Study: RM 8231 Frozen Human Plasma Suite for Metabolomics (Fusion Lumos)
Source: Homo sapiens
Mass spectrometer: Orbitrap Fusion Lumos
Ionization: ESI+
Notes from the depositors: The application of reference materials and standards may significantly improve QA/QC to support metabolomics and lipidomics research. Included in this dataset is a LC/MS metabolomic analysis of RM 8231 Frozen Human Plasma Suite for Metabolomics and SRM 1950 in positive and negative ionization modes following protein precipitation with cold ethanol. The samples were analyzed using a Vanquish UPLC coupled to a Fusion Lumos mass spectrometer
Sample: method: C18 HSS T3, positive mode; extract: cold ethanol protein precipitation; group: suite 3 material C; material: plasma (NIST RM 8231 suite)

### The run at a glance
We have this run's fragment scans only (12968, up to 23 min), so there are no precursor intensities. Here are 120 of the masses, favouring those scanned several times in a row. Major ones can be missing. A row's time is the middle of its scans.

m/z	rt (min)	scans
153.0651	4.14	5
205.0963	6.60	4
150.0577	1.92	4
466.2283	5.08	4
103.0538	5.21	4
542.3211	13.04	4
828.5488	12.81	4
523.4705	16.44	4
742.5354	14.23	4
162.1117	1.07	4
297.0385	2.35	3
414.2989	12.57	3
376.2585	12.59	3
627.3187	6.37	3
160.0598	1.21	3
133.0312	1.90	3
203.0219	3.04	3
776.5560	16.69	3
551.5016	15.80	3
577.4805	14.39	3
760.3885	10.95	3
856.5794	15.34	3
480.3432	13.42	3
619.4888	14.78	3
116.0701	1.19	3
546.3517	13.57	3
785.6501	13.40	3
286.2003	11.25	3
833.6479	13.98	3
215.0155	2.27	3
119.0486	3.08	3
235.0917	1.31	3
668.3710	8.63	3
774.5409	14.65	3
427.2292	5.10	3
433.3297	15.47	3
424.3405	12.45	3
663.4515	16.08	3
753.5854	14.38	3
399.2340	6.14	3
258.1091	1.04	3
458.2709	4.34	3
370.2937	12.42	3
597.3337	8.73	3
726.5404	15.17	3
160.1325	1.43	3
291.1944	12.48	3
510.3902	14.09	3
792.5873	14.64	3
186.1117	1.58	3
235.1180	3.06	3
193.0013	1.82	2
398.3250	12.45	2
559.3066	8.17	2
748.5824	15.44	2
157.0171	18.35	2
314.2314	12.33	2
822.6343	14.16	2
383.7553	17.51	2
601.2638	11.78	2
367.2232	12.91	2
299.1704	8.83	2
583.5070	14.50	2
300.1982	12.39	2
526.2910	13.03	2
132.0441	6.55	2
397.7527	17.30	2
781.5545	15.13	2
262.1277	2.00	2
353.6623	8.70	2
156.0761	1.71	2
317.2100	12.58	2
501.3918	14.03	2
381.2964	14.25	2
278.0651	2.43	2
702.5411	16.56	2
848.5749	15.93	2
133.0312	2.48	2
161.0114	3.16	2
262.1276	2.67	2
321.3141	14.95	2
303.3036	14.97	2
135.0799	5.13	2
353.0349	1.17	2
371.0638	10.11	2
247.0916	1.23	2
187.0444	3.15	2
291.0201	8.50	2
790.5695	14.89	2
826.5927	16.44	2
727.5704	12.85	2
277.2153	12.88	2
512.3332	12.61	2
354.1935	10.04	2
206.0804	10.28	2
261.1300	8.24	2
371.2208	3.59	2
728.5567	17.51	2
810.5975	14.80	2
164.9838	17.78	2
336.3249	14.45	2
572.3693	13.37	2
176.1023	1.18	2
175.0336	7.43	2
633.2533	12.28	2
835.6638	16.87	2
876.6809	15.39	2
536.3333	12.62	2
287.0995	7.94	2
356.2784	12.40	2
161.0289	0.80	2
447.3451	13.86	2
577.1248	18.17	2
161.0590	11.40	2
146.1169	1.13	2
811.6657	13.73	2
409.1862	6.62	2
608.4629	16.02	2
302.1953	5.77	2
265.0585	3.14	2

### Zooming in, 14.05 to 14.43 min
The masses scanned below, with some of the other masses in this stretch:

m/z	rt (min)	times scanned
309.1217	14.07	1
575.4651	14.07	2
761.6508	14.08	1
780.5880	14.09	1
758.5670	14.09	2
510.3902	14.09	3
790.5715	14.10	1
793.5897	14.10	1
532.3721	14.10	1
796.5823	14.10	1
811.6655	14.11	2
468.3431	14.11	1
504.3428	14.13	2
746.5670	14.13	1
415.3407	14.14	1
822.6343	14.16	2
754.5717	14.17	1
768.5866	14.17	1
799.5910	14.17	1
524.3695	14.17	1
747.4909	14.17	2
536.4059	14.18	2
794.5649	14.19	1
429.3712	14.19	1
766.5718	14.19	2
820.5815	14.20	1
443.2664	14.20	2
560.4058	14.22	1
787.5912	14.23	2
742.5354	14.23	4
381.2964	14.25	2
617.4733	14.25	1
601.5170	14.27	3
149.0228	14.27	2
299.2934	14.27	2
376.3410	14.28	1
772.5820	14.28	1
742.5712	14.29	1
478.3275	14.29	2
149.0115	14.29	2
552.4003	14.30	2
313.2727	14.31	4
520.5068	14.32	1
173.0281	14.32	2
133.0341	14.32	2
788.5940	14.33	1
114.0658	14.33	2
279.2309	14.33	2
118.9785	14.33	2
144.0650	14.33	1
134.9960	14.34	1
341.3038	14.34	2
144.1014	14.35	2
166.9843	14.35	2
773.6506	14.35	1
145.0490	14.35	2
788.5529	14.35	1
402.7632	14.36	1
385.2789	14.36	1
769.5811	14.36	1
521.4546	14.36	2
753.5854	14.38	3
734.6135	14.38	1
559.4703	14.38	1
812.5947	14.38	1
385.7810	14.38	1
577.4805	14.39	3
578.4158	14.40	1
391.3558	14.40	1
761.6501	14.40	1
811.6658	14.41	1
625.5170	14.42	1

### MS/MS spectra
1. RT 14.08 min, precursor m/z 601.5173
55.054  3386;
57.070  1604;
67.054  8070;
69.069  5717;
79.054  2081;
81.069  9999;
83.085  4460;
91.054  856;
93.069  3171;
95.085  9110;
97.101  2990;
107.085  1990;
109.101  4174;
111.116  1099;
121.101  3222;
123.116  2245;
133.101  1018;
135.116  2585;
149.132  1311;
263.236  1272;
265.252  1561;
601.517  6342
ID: Ion formula C39H69O4+; adduct and structure open.
Peak formulas, by exact mass: m/z 55.054 C4H7+ | m/z 57.070 C4H9+ | m/z 67.054 C5H7+ | m/z 69.069 C5H9+ | m/z 79.054 C6H7+ | m/z 81.069 C6H9+ | m/z 83.085 C6H11+ | m/z 91.054 C7H7+ | m/z 93.069 C7H9+ | m/z 95.085 C7H11+ | m/z 97.101 C7H13+ | m/z 107.085 C8H11+ | m/z 109.101 C8H13+ | m/z 111.116 C8H15+ | m/z 121.101 C9H13+ | m/z 123.116 C9H15+ | m/z 133.101 C10H13+ | m/z 135.116 C10H15+ | m/z 149.132 C11H17+ | m/z 601.517 C39H69O4+ precursor

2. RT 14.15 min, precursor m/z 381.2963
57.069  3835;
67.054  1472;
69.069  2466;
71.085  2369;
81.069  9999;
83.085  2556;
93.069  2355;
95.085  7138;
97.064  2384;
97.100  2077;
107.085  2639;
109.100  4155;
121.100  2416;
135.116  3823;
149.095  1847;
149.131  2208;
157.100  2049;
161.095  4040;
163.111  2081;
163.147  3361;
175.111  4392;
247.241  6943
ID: Probably MG 18:0, C21H42O4, as [M+Na]+. This ion alone may not settle the call.
Peak formulas, by exact mass: m/z 57.069 C4H9+ | m/z 67.054 C5H7+ | m/z 69.069 C5H9+ | m/z 71.085 C5H11+ | m/z 81.069 C6H9+ | m/z 83.085 C6H11+ | m/z 93.069 C7H9+ | m/z 95.085 C7H11+ | m/z 97.064 C6H9O+ | m/z 97.100 C7H13+ | m/z 107.085 C8H11+ | m/z 109.100 C8H13+ | m/z 121.100 C9H13+ | m/z 135.116 C10H15+ | m/z 149.095 C10H13O+ | m/z 149.131 C11H17+ | m/z 163.111 C11H15O+ | m/z 163.147 C12H19+ | m/z 247.241 C18H31+

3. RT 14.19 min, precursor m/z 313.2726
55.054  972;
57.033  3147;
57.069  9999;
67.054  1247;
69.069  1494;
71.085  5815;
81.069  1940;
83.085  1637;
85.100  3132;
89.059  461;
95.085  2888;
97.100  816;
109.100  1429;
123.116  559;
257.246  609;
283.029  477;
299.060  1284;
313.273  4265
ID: Ion formula C19H37O3+; adduct and structure open. Class: Glycerolipids.
Peak formulas, by exact mass: m/z 55.054 C4H7+ | m/z 57.033 C3H5O+ | m/z 57.069 C4H9+ | m/z 67.054 C5H7+ | m/z 69.069 C5H9+ | m/z 71.085 C5H11+ | m/z 81.069 C6H9+ | m/z 83.085 C6H11+ | m/z 85.100 C6H13+ | m/z 95.085 C7H11+ | m/z 97.100 C7H13+ | m/z 109.100 C8H13+ | m/z 123.116 C9H15+ | m/z 257.246 C16H33O2+ (C3H4O lost) | m/z 313.273 C19H37O3+ precursor

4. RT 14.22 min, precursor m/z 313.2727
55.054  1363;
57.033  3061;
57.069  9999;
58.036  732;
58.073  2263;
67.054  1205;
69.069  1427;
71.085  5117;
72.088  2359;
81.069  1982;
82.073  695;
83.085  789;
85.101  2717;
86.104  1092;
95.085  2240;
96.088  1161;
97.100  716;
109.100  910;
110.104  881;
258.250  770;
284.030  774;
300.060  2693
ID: [M+H-H2O]+ of MG 16:0, C19H38O4.
Peak formulas, by exact mass: m/z 55.054 C4H7+ | m/z 57.033 C3H5O+ | m/z 57.069 C4H9+ | m/z 67.054 C5H7+ | m/z 69.069 C5H9+ | m/z 71.085 C5H11+ | m/z 81.069 C6H9+ | m/z 83.085 C6H11+ | m/z 85.101 C6H13+ | m/z 95.085 C7H11+ | m/z 97.100 C7H13+ | m/z 109.100 C8H13+

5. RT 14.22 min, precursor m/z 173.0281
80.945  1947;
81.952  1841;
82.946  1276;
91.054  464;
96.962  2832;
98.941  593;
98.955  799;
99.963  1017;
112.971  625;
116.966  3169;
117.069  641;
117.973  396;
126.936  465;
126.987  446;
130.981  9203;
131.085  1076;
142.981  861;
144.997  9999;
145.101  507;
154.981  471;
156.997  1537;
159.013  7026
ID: Reads as inorganic or metal-containing ion. This scan alone may not settle the call.

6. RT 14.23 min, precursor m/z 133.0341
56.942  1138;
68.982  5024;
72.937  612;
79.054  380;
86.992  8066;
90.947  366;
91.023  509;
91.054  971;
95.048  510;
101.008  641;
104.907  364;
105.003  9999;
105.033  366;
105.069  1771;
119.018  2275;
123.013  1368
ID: Reads as magnesium adduct ion (MgC3H9O4+).

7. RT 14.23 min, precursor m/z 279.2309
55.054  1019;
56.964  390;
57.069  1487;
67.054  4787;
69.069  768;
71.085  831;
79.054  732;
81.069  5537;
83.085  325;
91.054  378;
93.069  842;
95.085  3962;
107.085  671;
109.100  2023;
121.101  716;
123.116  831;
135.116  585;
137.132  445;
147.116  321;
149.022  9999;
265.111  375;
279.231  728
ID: Ion formula C18H31O2+; adduct and structure open. Class: Fatty Acyls.
Peak formulas, by exact mass: m/z 55.054 C4H7+ | m/z 57.069 C4H9+ | m/z 67.054 C5H7+ | m/z 69.069 C5H9+ | m/z 71.085 C5H11+ | m/z 79.054 C6H7+ | m/z 81.069 C6H9+ | m/z 93.069 C7H9+ | m/z 95.085 C7H11+ | m/z 107.085 C8H11+ | m/z 109.100 C8H13+ | m/z 121.101 C9H13+ | m/z 123.116 C9H15+ | m/z 135.116 C10H15+ | m/z 137.132 C10H17+ | m/z 279.231 C18H31O2+ precursor

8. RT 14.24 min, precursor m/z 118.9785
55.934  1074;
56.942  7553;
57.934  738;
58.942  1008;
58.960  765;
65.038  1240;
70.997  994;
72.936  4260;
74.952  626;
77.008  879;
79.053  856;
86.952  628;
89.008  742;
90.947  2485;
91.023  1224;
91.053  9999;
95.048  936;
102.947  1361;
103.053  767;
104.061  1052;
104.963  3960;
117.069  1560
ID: Reads as iron adduct ion (FeC2H7O2+).

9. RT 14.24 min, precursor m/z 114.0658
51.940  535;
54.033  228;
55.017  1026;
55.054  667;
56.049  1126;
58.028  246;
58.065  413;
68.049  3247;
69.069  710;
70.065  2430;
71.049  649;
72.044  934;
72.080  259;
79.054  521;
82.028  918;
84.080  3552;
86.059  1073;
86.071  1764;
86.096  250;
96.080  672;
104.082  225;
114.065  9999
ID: Ion C4H8N3O+, likely [M+H]+ of C4H7N3O; structure open.

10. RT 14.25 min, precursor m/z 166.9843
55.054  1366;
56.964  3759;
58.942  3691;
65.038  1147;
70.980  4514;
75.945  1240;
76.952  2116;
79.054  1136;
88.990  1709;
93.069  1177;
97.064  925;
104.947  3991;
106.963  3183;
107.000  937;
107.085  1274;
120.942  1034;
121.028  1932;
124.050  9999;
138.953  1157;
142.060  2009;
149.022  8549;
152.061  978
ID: Reads as inorganic or metal-containing ion. This scan alone may not settle the call.

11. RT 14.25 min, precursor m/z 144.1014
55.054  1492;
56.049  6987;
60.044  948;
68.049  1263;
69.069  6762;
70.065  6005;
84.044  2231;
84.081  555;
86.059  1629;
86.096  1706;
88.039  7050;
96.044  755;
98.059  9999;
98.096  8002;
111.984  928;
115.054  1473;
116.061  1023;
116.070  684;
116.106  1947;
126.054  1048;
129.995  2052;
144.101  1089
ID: Ion formula C7H14NO2+; adduct and structure open.
Peak formulas, by exact mass: m/z 55.054 C4H7+ (C3H7NO2 lost) | m/z 56.049 C3H6N+ (C4H8O2 lost) | m/z 60.044 C2H6NO+ (C5H8O lost) | m/z 68.049 C4H6N+ (C3H8O2 lost) | m/z 69.069 C5H9+ (C2H5NO2 lost) | m/z 70.065 C4H8N+ (C3H6O2 lost) | m/z 84.044 C4H6NO+ (C3H8O lost) | m/z 84.081 C5H10N+ (C2H4O2 lost) | m/z 86.059 C4H8NO+ (C3H6O lost) | m/z 86.096 C5H12N+ (C2H2O2 lost) | m/z 88.039 C3H6NO2+ (C4H8 lost) | m/z 96.044 C5H6NO+ | m/z 98.059 C5H8NO+ (C2H6O lost) | m/z 98.096 C6H12N+ (CH2O2 lost) | m/z 116.070 C5H10NO2+ (C2H4 lost) | m/z 116.106 C6H14NO+ (CO lost) | m/z 144.101 C7H14NO2+ precursor

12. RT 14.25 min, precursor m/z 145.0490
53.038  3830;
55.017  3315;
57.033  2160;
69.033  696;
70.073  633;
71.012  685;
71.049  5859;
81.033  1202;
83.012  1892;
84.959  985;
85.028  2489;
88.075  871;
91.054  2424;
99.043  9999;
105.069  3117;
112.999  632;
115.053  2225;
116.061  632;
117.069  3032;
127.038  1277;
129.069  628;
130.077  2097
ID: Ion formula C6H9O4+; adduct and structure open.
Peak formulas, by exact mass: m/z 53.038 C4H5+ (C2H4O4 lost) | m/z 55.017 C3H3O+ (C3H6O3 lost) | m/z 57.033 C3H5O+ (C3H4O3 lost) | m/z 69.033 C4H5O+ (C2H4O3 lost) | m/z 71.012 C3H3O2+ (C3H6O2 lost) | m/z 71.049 C4H7O+ (C2H2O3 lost) | m/z 81.033 C5H5O+ (CH2O2 + H2O lost) | m/z 83.012 C4H3O2+ (C2H6O2 lost) | m/z 85.028 C4H5O2+ (C2H4O2 lost) | m/z 99.043 C5H7O2+ (CH2O2 lost) | m/z 127.038 C6H7O3+ (H2O lost)

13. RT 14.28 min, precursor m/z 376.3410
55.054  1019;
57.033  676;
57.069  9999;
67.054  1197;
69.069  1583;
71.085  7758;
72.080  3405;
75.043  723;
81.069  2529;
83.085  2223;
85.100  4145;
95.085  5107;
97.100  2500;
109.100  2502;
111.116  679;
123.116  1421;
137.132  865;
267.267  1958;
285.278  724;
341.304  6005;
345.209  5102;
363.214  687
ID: Appears at about the same time as scan 2, and together they fit one molecule, C21H42O4, as [M+Na]+ there and [M+NH4]+ here. That would make the ion C21H46NO4+.
Peak formulas, by exact mass: m/z 55.054 C4H7+ | m/z 57.033 C3H5O+ | m/z 57.069 C4H9+ | m/z 67.054 C5H7+ | m/z 69.069 C5H9+ | m/z 71.085 C5H11+ | m/z 75.043 C3H7O2+ | m/z 81.069 C6H9+ | m/z 83.085 C6H11+ | m/z 85.100 C6H13+ | m/z 95.085 C7H11+ | m/z 97.100 C7H13+ | m/z 109.100 C8H13+ | m/z 111.116 C8H15+ | m/z 123.116 C9H15+ | m/z 137.132 C10H17+ | m/z 267.267 C18H35O+

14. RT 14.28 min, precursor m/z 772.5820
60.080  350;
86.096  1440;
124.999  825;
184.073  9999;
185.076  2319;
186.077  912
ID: Ion formula C43H83NO8P+; adduct and structure open. Class: Glycerophospholipids.
Peak formulas, by exact mass: m/z 86.096 C5H12N+ | m/z 124.999 C2H6O4P+ | m/z 184.073 C5H15NO4P+

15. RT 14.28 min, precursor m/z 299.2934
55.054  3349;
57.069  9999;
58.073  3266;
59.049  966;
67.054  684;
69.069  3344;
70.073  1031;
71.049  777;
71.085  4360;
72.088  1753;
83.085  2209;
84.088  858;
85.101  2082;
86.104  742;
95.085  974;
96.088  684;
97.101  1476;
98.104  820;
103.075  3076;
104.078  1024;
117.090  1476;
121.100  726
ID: Ion C19H39O2+, likely [M+H]+ of C19H38O2; structure open.
Peak formulas, by exact mass: m/z 55.054 C4H7+ | m/z 57.069 C4H9+ | m/z 59.049 C3H7O+ | m/z 67.054 C5H7+ | m/z 69.069 C5H9+ | m/z 71.049 C4H7O+ | m/z 71.085 C5H11+ | m/z 83.085 C6H11+ | m/z 85.101 C6H13+ | m/z 95.085 C7H11+ | m/z 97.101 C7H13+ | m/z 103.075 C5H11O2+ | m/z 117.090 C6H13O2+ | m/z 121.100 C9H13+

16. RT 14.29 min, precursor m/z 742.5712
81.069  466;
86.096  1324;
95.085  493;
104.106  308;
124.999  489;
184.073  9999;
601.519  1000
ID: [M+H]+ of PC O-34:3, C42H80NO7P (rule-based lipid annotation). Only the total of carbons and double bonds is known.
Peak formulas, by exact mass: m/z 81.069 C6H9+ | m/z 86.096 C5H12N+ | m/z 95.085 C7H11+ | m/z 124.999 C2H6O4P+ | m/z 184.073 C5H15NO4P+

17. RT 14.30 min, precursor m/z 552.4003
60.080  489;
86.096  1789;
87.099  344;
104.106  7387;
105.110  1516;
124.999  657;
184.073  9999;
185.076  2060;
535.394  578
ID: Fragments are those of a lysophosphatidylcholine. Mass fits LPC 20:0, C28H58NO7P, as [M+H]+.
Peak formulas, by exact mass: m/z 60.080 C3H10N+ | m/z 86.096 C5H12N+ | m/z 104.106 C5H14NO+ | m/z 124.999 C2H6O4P+ | m/z 184.073 C5H15NO4P+

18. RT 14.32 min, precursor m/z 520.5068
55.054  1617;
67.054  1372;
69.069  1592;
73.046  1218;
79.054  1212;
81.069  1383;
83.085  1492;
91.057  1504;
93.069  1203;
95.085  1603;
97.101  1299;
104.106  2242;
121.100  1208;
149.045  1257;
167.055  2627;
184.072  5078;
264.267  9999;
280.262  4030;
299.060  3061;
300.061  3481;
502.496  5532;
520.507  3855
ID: [M+H-H2O]+ of Cer 18:1;O2/16:0, C34H67NO3 (rule-based lipid annotation). Double-bond positions are not determined.
Peak formulas, by exact mass: m/z 55.054 C4H7+ | m/z 67.054 C5H7+ | m/z 69.069 C5H9+ | m/z 79.054 C6H7+ | m/z 81.069 C6H9+ | m/z 83.085 C6H11+ | m/z 93.069 C7H9+ | m/z 95.085 C7H11+ | m/z 97.101 C7H13+ | m/z 121.100 C9H13+ | m/z 264.267 C18H34N+ | m/z 280.262 C18H34NO+ | m/z 502.496 C34H64NO+ (H2O lost) | m/z 520.507 C34H66NO2+ precursor

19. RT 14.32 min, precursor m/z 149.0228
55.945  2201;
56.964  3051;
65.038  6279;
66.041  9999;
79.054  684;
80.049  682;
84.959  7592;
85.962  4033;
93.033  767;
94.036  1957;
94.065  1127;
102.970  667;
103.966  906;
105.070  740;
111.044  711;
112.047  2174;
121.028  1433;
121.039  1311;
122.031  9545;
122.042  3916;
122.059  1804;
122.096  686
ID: Ion formula C8H5O3+; adduct and structure open. This scan alone may not settle the call. Some main peaks are unassigned, so the spectrum may be mixed.

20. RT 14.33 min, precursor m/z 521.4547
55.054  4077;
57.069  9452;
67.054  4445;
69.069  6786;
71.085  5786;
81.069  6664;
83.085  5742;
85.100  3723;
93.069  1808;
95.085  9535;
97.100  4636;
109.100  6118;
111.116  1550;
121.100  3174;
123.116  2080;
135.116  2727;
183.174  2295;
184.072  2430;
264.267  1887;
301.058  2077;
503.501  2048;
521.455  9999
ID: Ion formula C33H61O4+; adduct and structure open.
Peak formulas, by exact mass: m/z 55.054 C4H7+ | m/z 57.069 C4H9+ | m/z 67.054 C5H7+ | m/z 69.069 C5H9+ | m/z 71.085 C5H11+ | m/z 81.069 C6H9+ | m/z 83.085 C6H11+ | m/z 85.100 C6H13+ | m/z 93.069 C7H9+ | m/z 95.085 C7H11+ | m/z 97.100 C7H13+ | m/z 109.100 C8H13+ | m/z 111.116 C8H15+ | m/z 121.100 C9H13+ | m/z 123.116 C9H15+ | m/z 135.116 C10H15+ | m/z 183.174 C12H23O+ | m/z 521.455 C33H61O4+ precursor

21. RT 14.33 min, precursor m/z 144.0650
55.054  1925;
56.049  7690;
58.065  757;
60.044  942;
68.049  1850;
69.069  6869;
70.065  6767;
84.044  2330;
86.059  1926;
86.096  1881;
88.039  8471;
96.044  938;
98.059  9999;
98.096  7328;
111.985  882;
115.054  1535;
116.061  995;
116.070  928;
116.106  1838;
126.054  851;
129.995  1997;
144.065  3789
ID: Ion formula C6H10NO3+; adduct and structure open.
Peak formulas, by exact mass: m/z 55.054 C4H7+ (C2H3NO3 lost) | m/z 56.049 C3H6N+ (C3H4O3 lost) | m/z 58.065 C3H8N+ (C3H2O3 lost) | m/z 60.044 C2H6NO+ (C4H4O2 lost) | m/z 68.049 C4H6N+ (C2H4O3 lost) | m/z 69.069 C5H9+ (CHNO3 lost) | m/z 70.065 C4H8N+ (C2H2O3 lost) | m/z 84.044 C4H6NO+ (C2H4O2 lost) | m/z 86.059 C4H8NO+ (C2H2O2 lost) | m/z 88.039 C3H6NO2+ (C3H4O lost) | m/z 96.044 C5H6NO+ (CH4O2 lost) | m/z 98.059 C5H8NO+ (CH2O2 lost) | m/z 116.070 C5H10NO2+ (CO lost) | m/z 126.054 C6H8NO2+ (H2O lost) | m/z 144.065 C6H10NO3+ precursor

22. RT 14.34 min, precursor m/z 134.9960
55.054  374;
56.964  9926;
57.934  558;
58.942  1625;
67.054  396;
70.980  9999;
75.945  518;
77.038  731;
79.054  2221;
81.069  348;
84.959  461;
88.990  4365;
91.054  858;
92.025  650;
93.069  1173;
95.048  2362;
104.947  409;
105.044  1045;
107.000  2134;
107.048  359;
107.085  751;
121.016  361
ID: Reads as calcium adduct ion (CaC2H7O4+).

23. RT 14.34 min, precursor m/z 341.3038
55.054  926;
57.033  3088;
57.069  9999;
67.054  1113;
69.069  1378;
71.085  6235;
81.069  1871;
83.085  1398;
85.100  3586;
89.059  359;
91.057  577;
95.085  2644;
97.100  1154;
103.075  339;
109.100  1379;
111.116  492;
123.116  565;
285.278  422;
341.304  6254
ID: Ion formula C21H41O3+; adduct and structure open. May be an in-source fragment.
Peak formulas, by exact mass: m/z 55.054 C4H7+ | m/z 57.033 C3H5O+ | m/z 57.069 C4H9+ | m/z 67.054 C5H7+ | m/z 69.069 C5H9+ | m/z 71.085 C5H11+ | m/z 81.069 C6H9+ | m/z 83.085 C6H11+ | m/z 85.100 C6H13+ | m/z 95.085 C7H11+ | m/z 97.100 C7H13+ | m/z 109.100 C8H13+ | m/z 111.116 C8H15+ | m/z 123.116 C9H15+ | m/z 285.278 C18H37O2+ (C3H4O lost) | m/z 341.304 C21H41O3+ precursor

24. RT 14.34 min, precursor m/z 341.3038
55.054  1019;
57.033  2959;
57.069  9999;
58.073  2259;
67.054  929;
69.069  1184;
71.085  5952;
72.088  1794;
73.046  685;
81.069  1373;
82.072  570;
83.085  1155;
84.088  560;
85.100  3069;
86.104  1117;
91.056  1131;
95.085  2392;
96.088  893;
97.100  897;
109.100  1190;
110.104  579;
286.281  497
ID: Ion formula C21H41O3+; adduct and structure open. May be an in-source fragment.
Peak formulas, by exact mass: m/z 55.054 C4H7+ | m/z 57.033 C3H5O+ | m/z 57.069 C4H9+ | m/z 67.054 C5H7+ | m/z 69.069 C5H9+ | m/z 71.085 C5H11+ | m/z 81.069 C6H9+ | m/z 83.085 C6H11+ | m/z 85.100 C6H13+ | m/z 95.085 C7H11+ | m/z 97.100 C7H13+ | m/z 109.100 C8H13+

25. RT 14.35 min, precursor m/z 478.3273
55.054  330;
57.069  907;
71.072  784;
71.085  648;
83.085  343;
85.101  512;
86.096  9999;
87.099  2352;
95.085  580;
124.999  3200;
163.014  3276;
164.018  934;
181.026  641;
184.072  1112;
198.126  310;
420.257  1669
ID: A weak lead: LPC 16:0, C24H50NO7P, [M+H-H2O]+.
Peak formulas, by exact mass: m/z 57.069 C4H9+ | m/z 71.085 C5H11+ | m/z 85.101 C6H13+ | m/z 86.096 C5H12N+ | m/z 95.085 C7H11+ | m/z 124.999 C2H6O4P+ | m/z 163.014 C5H8O4P+ | m/z 184.072 C5H15NO4P+

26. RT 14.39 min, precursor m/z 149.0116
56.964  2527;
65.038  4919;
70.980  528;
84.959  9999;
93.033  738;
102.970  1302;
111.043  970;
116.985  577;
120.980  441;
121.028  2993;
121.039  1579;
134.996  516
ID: Reads as calcium adduct ion (CaC3H9O4+). This scan alone may not settle the call.

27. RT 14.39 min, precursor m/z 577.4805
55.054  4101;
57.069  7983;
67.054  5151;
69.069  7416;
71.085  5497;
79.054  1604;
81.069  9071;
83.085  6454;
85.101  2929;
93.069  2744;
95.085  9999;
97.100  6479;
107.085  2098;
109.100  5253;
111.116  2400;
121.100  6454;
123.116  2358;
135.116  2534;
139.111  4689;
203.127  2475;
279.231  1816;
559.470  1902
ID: Ion formula probably C36H65O5+.
Peak formulas, by exact mass: m/z 55.054 C4H7+ | m/z 57.069 C4H9+ | m/z 67.054 C5H7+ | m/z 69.069 C5H9+ | m/z 71.085 C5H11+ | m/z 79.054 C6H7+ | m/z 81.069 C6H9+ | m/z 83.085 C6H11+ | m/z 85.101 C6H13+ | m/z 93.069 C7H9+ | m/z 95.085 C7H11+ | m/z 97.100 C7H13+ | m/z 107.085 C8H11+ | m/z 109.100 C8H13+ | m/z 111.116 C8H15+ | m/z 121.100 C9H13+ | m/z 123.116 C9H15+ | m/z 135.116 C10H15+ | m/z 139.111 C9H15O+ | m/z 203.127 C10H19O4+

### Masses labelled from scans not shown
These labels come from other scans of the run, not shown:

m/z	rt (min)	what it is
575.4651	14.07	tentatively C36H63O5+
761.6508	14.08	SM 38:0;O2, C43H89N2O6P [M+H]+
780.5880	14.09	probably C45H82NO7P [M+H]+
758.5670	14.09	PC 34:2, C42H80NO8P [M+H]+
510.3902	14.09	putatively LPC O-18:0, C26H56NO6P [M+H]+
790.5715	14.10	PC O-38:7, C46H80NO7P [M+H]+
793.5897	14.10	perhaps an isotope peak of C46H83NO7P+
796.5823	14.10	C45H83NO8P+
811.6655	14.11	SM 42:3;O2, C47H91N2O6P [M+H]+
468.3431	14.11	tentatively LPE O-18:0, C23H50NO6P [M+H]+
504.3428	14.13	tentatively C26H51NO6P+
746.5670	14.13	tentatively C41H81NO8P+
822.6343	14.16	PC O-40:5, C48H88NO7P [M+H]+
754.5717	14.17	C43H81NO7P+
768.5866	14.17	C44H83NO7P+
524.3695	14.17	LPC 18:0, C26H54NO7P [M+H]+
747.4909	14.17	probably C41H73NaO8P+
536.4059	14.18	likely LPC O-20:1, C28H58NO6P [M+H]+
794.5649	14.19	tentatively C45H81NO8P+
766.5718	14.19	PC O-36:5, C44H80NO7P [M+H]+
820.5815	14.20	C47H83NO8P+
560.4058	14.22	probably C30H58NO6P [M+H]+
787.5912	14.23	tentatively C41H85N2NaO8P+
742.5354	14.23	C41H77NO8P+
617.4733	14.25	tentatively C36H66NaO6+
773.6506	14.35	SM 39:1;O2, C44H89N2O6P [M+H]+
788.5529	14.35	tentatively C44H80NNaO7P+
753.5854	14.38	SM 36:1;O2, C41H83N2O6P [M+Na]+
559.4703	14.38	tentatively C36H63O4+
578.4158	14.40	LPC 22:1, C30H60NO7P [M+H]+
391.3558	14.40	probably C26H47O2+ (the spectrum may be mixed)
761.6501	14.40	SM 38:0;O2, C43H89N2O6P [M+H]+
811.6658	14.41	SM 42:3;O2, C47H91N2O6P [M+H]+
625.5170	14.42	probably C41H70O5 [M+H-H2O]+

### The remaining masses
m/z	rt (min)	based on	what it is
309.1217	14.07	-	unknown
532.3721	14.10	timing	probably [M+Na]+ of the molecule that gives 510.3902 (putatively LPC O-18:0)
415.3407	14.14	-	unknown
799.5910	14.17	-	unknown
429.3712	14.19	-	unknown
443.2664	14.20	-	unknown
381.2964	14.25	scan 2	likely MG 18:0, C21H42O4 [M+Na]+
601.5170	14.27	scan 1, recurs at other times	C39H69O4+ (perhaps background, or a peak's tail)
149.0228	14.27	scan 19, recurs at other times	probably C8H5O3+ (the spectrum may be mixed) (perhaps background, or a peak's tail)
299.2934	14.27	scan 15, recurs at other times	probably C19H38O2 [M+H]+ (perhaps background, or a peak's tail)
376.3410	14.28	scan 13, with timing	probably [M+NH4]+ of the molecule that gives 381.2964 (likely MG 18:0)
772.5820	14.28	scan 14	C43H83NO8P+
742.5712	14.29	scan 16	PC O-34:3, C42H80NO7P [M+H]+
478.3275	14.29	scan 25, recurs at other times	tentatively LPC 16:0, C24H50NO7P [M+H-H2O]+ (perhaps background, or a peak's tail)
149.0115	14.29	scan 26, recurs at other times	probably a calcium adduct ion (perhaps background, or a peak's tail)
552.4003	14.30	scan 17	LPC 20:0, C28H58NO7P [M+H]+
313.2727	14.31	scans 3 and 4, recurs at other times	MG 16:0, C19H38O4 [M+H-H2O]+ (perhaps background, or a peak's tail)
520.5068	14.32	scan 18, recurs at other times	Cer 18:1;O2/16:0, C34H67NO3 [M+H-H2O]+ (perhaps background, or a peak's tail)
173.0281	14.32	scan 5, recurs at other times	probably an inorganic or metal-containing ion (perhaps background, or a peak's tail)
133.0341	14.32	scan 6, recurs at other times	probably a magnesium adduct ion (perhaps background, or a peak's tail)
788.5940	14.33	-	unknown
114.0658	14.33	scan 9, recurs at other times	probably C4H7N3O [M+H]+ (perhaps background, or a peak's tail)
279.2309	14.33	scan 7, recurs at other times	C18H31O2+ (perhaps background, or a peak's tail)
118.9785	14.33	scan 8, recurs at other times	probably an iron adduct ion (perhaps background, or a peak's tail)
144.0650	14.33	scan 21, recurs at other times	C6H10NO3+ (perhaps background, or a peak's tail)
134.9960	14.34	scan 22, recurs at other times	probably a calcium adduct ion (perhaps background, or a peak's tail)
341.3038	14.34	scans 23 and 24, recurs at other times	C21H41O3+ (perhaps background, or a peak's tail)
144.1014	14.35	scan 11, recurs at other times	C7H14NO2+ (perhaps background, or a peak's tail)
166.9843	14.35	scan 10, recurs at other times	probably an inorganic or metal-containing ion (perhaps background, or a peak's tail)
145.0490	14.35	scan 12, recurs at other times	C6H9O4+ (perhaps background, or a peak's tail)
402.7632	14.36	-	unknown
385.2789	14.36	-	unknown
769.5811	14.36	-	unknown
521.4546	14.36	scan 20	C33H61O4+
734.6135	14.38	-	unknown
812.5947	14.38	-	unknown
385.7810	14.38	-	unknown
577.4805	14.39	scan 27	tentatively C36H65O5+

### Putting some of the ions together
- At 14.09 min, 2 masses probably come from one molecule, putatively LPC O-18:0 (C26H56NO6P): 510.3902 [M+H]+ and 532.3721 [M+Na]+.
- At 14.25 min, 2 masses probably come from one molecule, likely MG 18:0 (C21H42O4): 381.2964 [M+Na]+ and 376.3410 [M+NH4]+.